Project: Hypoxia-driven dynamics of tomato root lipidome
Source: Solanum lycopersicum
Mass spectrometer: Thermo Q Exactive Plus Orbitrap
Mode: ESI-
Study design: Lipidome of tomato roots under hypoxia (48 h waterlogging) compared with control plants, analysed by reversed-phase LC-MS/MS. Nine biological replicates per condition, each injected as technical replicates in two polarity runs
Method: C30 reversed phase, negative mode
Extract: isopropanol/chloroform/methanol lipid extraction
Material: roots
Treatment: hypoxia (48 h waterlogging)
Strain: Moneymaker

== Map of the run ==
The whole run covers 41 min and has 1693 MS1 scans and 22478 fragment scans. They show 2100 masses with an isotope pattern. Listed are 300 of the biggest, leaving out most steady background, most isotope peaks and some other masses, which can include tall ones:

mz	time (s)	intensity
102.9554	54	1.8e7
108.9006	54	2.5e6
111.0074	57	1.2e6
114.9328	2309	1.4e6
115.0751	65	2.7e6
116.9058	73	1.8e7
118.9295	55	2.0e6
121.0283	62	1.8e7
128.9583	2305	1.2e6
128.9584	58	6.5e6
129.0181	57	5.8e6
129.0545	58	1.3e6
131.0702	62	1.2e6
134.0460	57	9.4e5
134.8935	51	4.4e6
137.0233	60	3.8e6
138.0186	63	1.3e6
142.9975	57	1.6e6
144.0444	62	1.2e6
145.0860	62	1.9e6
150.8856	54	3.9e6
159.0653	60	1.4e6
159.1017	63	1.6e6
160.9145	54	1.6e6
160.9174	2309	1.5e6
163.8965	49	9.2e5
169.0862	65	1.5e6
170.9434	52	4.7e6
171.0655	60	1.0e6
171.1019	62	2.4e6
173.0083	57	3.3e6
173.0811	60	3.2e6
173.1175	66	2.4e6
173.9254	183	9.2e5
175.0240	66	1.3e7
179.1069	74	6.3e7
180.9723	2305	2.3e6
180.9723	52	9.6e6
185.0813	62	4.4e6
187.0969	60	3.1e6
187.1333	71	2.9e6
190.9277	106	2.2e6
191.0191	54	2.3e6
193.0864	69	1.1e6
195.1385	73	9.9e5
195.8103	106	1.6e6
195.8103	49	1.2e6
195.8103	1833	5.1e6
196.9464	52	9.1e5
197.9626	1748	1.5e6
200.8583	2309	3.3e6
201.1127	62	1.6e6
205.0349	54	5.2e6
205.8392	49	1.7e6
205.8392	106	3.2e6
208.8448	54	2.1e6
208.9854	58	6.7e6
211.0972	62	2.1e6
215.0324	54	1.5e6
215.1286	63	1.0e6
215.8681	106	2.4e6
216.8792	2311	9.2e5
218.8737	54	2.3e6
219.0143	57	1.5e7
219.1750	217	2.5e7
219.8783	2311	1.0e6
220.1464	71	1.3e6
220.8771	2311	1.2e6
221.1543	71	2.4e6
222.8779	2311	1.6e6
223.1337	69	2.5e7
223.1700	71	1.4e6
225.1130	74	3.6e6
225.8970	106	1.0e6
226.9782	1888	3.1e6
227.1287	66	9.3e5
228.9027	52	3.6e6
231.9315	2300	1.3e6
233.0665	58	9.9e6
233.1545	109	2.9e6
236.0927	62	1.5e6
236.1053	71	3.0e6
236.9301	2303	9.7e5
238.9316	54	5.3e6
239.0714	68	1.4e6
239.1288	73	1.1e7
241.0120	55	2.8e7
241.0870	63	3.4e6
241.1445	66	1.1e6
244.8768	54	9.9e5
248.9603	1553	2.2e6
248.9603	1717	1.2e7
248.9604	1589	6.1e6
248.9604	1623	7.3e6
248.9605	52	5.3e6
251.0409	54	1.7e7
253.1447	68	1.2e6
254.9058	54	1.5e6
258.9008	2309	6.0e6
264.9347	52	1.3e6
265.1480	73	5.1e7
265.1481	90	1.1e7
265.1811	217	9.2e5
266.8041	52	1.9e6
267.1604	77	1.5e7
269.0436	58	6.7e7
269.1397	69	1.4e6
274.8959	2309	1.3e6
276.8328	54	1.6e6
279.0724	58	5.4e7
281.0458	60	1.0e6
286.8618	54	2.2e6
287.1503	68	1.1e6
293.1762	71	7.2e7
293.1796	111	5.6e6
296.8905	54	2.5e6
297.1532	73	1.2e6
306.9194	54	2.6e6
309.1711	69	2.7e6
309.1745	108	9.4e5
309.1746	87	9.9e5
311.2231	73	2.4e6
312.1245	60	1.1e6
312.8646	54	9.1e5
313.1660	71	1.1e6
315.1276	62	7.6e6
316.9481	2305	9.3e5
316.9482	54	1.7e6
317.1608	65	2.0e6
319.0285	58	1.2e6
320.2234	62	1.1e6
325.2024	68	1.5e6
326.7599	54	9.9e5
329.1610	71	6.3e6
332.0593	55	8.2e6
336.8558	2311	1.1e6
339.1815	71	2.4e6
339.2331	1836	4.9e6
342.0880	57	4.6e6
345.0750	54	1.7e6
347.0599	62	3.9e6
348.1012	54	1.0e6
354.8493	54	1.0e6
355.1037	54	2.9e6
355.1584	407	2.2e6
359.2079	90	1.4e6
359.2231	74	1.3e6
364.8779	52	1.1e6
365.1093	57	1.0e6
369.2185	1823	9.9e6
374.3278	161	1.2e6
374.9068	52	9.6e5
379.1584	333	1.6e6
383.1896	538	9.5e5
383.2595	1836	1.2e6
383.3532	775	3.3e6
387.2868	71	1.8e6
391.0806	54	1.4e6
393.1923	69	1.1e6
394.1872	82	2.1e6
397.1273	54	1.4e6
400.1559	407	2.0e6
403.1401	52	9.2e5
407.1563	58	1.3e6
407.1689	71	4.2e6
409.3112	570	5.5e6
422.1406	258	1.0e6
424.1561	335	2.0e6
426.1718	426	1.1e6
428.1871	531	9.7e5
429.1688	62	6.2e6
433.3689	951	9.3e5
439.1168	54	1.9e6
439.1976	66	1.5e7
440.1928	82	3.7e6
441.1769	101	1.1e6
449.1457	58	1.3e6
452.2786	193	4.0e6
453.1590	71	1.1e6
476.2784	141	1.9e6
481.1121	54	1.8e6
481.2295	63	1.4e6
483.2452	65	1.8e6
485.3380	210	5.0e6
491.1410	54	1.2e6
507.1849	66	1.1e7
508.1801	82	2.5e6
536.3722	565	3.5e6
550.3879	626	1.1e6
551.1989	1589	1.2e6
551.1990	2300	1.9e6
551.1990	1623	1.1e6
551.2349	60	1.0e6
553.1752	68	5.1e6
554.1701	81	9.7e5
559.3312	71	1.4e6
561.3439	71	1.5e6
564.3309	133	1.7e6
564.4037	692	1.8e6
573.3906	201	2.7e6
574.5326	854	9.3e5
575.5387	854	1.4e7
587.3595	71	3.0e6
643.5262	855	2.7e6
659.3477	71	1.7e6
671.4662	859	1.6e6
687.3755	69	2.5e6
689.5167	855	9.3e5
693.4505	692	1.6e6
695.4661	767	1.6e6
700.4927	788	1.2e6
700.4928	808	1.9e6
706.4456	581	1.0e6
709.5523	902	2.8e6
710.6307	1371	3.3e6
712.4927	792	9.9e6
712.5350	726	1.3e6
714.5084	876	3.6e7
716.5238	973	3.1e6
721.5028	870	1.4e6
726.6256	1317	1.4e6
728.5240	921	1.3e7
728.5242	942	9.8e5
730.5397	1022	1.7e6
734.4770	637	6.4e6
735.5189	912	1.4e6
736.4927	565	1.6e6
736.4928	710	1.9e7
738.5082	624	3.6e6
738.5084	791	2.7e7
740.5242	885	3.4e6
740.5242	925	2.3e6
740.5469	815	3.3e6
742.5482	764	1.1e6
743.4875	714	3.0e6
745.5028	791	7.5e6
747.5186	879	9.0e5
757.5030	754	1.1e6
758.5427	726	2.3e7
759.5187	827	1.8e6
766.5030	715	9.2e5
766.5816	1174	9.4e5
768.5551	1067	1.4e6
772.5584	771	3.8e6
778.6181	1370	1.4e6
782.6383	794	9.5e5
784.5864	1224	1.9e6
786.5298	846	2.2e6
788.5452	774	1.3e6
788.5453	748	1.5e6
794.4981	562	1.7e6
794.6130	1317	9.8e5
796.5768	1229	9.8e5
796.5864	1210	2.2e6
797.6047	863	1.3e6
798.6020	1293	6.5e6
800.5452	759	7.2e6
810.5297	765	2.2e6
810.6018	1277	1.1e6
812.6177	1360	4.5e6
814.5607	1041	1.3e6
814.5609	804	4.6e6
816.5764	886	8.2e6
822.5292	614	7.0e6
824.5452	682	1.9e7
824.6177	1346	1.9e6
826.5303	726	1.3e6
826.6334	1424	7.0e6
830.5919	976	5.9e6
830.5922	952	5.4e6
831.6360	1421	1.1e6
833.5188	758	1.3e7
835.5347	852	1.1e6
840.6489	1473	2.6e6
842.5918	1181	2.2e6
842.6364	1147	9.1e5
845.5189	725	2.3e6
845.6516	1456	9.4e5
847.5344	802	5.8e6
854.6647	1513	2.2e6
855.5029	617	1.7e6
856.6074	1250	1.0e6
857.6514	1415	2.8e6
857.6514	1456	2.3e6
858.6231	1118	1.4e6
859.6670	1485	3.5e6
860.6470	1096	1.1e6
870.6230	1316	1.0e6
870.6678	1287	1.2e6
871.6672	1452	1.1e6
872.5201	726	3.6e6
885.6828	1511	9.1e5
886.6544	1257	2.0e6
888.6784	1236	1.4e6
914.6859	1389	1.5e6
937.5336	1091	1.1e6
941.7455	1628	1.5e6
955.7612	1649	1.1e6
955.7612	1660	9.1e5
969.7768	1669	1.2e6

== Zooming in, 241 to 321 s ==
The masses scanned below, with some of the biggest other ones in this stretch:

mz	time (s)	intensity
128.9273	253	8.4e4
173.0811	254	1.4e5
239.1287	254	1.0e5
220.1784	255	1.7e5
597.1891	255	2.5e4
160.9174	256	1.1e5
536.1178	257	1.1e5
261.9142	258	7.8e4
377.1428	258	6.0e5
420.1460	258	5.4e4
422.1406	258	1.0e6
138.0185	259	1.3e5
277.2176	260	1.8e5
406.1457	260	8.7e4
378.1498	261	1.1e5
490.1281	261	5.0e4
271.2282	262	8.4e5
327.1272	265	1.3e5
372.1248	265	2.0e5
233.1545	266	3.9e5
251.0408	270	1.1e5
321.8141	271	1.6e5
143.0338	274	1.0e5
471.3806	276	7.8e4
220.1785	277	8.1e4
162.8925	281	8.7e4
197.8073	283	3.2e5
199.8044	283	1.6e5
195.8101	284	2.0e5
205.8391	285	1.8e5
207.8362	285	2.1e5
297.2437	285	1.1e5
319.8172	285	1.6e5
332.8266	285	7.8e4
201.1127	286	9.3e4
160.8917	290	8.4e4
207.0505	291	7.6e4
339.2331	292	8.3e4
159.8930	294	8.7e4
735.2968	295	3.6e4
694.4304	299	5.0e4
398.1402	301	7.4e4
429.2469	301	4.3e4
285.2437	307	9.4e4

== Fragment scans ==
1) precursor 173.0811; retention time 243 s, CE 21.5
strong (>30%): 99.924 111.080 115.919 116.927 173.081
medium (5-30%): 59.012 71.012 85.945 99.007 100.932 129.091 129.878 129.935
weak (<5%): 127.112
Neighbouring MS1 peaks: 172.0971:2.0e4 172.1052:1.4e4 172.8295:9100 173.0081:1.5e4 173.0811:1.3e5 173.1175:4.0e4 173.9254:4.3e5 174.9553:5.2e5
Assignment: Likely inorganic or metal-containing ion.

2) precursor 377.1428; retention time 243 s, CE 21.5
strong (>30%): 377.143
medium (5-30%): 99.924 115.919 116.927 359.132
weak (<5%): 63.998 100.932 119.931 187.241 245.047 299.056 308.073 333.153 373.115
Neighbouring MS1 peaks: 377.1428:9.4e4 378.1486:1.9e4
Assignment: Likely iron adduct ion: FeC16H32NO3Cl-.

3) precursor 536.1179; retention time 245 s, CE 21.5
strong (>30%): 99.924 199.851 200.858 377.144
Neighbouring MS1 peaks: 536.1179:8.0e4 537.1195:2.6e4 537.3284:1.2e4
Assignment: Likely inorganic or metal-containing ion.

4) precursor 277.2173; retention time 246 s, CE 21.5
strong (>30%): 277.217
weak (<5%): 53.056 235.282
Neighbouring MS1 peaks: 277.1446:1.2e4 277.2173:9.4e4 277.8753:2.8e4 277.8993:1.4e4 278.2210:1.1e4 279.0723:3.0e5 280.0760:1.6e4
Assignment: Ion formula probably C18H29O2-. A better scan would help confirm this.

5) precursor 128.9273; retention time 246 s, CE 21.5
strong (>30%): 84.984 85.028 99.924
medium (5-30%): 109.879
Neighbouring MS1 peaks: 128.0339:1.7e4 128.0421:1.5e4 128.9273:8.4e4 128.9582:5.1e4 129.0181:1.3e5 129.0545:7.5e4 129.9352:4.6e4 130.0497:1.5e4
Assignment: Likely inorganic or metal-containing ion. The spectrum may be mixed.

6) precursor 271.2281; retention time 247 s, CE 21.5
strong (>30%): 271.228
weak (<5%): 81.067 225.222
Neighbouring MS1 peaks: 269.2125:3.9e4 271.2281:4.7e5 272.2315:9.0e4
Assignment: Precursor loses CH2O2 to 225.222. The ion is C16H31O3-. Likely class: Fatty Acyls. A better scan would help confirm this.

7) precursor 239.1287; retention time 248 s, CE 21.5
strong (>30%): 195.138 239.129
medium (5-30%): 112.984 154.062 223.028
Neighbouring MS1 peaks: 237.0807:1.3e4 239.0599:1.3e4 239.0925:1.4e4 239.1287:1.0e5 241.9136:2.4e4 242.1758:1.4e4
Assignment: Precursor loses CO2 to 195.138. C13H19O4-; most likely C13H20O4 as [M-H]-. No structure assigned. A better scan would help confirm this.
Structure candidates for C13H20O4 [M-H]-, most likely first:
  CC(C)CC(=O)C1=C(O)C(CC(C)C)OC1=O (6%)
  CC(C)(C)C(=O)C1(O)OC(=O)C=C1C(C)(C)C (in silico) (6%)
  not listed (88%)

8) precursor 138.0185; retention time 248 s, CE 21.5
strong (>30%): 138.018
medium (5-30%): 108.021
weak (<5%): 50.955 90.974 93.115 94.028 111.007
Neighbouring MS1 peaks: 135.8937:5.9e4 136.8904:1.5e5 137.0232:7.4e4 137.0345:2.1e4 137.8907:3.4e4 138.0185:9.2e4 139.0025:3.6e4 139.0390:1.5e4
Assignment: Likely inorganic or metal-containing ion. A better scan would help confirm this.

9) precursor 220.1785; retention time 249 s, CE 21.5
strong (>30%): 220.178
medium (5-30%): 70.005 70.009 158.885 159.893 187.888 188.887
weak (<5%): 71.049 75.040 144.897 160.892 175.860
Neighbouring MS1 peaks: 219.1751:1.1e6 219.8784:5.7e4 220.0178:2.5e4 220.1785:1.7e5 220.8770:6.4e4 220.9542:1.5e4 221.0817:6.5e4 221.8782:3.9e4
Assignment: Likely inorganic or metal-containing ion.

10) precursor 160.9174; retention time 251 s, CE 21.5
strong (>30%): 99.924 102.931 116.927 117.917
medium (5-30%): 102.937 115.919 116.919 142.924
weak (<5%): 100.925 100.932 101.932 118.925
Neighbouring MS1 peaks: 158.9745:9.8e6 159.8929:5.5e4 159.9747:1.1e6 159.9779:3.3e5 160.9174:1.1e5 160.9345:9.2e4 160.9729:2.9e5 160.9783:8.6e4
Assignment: Likely inorganic or metal-containing ion. The spectrum may be mixed.

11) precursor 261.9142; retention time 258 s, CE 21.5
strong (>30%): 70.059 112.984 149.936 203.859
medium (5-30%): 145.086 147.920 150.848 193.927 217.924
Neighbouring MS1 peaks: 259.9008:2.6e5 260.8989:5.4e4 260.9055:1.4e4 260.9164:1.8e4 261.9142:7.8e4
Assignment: Likely inorganic or metal-containing ion. A better scan would help confirm this.

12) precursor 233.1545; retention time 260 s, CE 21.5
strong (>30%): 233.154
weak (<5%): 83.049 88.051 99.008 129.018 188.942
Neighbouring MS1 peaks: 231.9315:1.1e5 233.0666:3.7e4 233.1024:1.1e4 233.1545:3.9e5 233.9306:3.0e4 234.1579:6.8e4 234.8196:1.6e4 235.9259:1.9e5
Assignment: Ion formula probably C15H21O2-. Another ion of the same compound would help confirm this.

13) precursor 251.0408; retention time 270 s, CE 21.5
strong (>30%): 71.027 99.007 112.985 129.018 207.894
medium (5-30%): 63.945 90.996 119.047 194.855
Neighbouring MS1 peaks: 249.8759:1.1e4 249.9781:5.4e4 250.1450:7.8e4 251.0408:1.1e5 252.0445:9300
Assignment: Ion formula probably C8H11O9-. A better scan would help confirm this. Some main peaks are unassigned, so the spectrum may be mixed.

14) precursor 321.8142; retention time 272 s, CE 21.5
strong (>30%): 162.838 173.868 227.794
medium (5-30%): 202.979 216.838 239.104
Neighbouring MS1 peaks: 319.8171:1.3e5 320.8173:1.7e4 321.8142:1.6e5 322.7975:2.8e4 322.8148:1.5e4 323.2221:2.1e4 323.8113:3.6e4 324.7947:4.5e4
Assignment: Likely inorganic or metal-containing ion.

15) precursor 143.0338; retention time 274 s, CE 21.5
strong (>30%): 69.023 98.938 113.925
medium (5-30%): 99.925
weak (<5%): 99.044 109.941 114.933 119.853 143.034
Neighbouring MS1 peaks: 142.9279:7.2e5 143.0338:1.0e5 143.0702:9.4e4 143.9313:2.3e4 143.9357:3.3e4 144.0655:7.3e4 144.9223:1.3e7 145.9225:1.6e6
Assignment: Likely inorganic or metal-containing ion. A better scan would help confirm this. The spectrum may be mixed.

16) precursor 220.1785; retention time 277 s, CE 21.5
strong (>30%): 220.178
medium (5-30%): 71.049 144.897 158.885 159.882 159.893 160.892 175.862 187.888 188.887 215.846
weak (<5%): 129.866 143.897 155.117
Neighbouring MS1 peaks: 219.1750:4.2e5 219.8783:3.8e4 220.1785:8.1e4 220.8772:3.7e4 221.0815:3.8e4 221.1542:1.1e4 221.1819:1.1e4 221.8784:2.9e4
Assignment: Likely inorganic or metal-containing ion. The spectrum may be mixed.

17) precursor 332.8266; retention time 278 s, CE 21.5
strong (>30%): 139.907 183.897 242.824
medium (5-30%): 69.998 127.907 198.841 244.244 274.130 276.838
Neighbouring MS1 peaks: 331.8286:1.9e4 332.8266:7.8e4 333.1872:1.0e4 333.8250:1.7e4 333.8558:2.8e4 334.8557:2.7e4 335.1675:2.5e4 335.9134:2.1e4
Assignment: Likely inorganic or metal-containing ion.

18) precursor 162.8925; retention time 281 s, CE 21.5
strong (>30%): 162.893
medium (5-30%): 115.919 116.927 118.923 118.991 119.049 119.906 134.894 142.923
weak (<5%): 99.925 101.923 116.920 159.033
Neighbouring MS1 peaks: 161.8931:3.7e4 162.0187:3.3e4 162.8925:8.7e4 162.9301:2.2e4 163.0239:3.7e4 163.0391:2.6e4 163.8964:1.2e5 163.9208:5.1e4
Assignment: Likely inorganic or metal-containing ion. The spectrum may be mixed.

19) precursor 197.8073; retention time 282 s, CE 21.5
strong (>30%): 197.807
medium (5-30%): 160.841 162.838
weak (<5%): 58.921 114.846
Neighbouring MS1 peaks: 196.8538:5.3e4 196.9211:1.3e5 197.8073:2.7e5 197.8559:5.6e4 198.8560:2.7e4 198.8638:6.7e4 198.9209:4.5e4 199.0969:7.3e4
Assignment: Likely inorganic or metal-containing ion.

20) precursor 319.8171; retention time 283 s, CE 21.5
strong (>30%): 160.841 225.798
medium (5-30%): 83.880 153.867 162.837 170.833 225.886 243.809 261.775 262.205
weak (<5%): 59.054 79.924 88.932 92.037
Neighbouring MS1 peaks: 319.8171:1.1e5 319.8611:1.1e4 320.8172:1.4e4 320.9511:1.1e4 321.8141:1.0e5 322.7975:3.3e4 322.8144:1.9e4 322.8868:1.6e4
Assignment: Likely inorganic or metal-containing ion.

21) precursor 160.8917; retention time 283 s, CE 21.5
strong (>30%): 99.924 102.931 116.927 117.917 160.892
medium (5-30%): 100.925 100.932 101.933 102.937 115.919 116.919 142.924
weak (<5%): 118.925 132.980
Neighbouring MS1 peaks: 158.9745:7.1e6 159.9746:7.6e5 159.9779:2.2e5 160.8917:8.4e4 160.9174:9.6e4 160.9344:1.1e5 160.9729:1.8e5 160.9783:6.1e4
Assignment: Likely inorganic or metal-containing ion. The spectrum may be mixed.

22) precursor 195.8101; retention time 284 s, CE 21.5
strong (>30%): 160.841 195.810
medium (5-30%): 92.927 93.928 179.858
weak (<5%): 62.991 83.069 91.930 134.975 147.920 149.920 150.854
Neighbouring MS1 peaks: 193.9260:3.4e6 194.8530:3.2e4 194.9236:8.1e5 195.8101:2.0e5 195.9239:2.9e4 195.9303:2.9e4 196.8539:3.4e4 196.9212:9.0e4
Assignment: Likely inorganic or metal-containing ion.

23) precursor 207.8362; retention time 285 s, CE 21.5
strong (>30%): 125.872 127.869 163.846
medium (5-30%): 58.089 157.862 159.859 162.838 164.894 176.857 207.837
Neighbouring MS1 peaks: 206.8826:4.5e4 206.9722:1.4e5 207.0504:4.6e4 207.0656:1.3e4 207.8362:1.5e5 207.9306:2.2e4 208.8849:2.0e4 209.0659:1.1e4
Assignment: Likely inorganic or metal-containing ion.

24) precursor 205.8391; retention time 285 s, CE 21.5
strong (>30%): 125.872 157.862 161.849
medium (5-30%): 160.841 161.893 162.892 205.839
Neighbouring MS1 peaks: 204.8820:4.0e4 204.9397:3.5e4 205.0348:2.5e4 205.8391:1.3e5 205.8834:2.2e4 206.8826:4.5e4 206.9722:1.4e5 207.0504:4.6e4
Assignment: Likely inorganic or metal-containing ion.

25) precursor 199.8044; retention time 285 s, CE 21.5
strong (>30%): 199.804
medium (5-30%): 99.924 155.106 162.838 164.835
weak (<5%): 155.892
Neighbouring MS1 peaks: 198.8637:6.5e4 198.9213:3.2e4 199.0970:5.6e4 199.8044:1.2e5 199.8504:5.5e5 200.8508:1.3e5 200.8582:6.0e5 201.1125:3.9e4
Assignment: Likely inorganic or metal-containing ion. The spectrum may be mixed.

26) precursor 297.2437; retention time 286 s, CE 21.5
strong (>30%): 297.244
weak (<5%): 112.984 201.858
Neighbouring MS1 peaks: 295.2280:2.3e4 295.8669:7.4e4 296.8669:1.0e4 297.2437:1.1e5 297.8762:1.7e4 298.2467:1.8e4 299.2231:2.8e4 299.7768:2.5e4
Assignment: Ion formula probably C18H33O3-. A better scan would help confirm this.

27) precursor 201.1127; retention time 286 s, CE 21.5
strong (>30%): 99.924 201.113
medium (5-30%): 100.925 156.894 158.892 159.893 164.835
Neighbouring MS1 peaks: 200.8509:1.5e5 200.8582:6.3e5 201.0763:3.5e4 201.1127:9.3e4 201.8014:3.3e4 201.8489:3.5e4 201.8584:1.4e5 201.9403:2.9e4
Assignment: Likely inorganic or metal-containing ion. The spectrum may be mixed.

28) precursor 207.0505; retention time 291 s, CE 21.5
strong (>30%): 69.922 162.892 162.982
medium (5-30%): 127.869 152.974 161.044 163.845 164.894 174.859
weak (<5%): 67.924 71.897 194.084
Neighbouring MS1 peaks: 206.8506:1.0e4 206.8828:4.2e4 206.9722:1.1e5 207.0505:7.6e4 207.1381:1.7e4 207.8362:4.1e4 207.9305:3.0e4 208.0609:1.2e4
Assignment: Likely inorganic or metal-containing ion. The spectrum may be mixed.

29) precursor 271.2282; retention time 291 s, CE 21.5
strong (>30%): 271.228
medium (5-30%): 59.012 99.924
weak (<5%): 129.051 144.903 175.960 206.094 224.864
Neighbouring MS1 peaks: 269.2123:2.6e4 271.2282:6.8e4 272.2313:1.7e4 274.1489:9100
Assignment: Ion formula probably C16H31O3-. A better scan would help confirm this.

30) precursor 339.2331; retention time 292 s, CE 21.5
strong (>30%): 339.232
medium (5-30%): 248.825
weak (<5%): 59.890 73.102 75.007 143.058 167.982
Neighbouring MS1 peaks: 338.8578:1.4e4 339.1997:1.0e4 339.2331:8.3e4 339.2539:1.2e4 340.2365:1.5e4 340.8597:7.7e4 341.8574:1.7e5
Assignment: The ion is C23H31O2-. A better scan would help confirm this.

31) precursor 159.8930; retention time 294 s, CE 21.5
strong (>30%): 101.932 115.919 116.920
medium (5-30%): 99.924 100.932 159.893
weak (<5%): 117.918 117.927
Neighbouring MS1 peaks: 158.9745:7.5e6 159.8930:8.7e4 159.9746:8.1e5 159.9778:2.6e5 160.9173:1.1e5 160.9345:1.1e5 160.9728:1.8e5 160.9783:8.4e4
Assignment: Likely inorganic or metal-containing ion. The spectrum may be mixed.

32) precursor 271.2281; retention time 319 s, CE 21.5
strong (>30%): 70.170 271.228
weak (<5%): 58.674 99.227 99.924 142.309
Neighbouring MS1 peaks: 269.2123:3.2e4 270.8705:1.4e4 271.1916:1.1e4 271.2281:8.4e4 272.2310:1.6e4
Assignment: Ion formula probably C16H31O3-. A better scan would help confirm this.

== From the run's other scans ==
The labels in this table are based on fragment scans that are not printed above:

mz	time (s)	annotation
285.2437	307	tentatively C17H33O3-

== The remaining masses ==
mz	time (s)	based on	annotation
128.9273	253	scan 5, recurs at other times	probably an inorganic or metal-containing ion (perhaps background, or a peak's tail)
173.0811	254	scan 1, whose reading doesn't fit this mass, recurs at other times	unknown (perhaps background, or a peak's tail)
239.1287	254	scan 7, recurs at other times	probably C13H20O4 [M-H]- (perhaps background, or a peak's tail)
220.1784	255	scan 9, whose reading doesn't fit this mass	unknown
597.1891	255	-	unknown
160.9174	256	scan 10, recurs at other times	probably an inorganic or metal-containing ion (perhaps background, or a peak's tail)
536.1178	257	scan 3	probably an inorganic or metal-containing ion
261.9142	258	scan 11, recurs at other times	probably an inorganic or metal-containing ion (perhaps background, or a peak's tail)
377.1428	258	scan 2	probably an iron adduct ion
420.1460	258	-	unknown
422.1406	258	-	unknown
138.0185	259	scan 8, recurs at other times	probably an inorganic or metal-containing ion (perhaps background, or a peak's tail)
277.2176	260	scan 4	tentatively C18H29O2-
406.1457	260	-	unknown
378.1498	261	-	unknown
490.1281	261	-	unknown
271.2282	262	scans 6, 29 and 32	probably C16H31O3-
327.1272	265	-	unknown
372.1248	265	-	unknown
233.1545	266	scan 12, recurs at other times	tentatively C15H21O2- (perhaps background, or a peak's tail)
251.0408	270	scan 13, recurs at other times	tentatively C8H11O9- (the spectrum may be mixed) (perhaps background, or a peak's tail)
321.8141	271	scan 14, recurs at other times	probably an inorganic or metal-containing ion (perhaps background, or a peak's tail)
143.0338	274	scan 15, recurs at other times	probably an inorganic or metal-containing ion (perhaps background, or a peak's tail)
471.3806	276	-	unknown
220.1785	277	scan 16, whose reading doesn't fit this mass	unknown
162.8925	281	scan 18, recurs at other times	probably an inorganic or metal-containing ion (perhaps background, or a peak's tail)
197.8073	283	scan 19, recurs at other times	probably an inorganic or metal-containing ion (perhaps background, or a peak's tail)
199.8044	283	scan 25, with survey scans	probably an isotope peak of 197.8073
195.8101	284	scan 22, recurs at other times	probably an inorganic or metal-containing ion (perhaps background, or a peak's tail)
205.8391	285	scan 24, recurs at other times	probably an inorganic or metal-containing ion (perhaps background, or a peak's tail)
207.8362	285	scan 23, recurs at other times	probably an inorganic or metal-containing ion (perhaps background, or a peak's tail)
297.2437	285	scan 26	tentatively C18H33O3-
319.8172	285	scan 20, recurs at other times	probably an inorganic or metal-containing ion (perhaps background, or a peak's tail)
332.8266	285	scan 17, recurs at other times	probably an inorganic or metal-containing ion (perhaps background, or a peak's tail)
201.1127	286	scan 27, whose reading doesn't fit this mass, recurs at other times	unknown (perhaps background, or a peak's tail)
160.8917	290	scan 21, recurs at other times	probably an inorganic or metal-containing ion (perhaps background, or a peak's tail)
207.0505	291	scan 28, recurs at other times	probably an inorganic or metal-containing ion (perhaps background, or a peak's tail)
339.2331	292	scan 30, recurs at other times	probably C23H31O2- (perhaps background, or a peak's tail)
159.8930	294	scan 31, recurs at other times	probably an inorganic or metal-containing ion (perhaps background, or a peak's tail)
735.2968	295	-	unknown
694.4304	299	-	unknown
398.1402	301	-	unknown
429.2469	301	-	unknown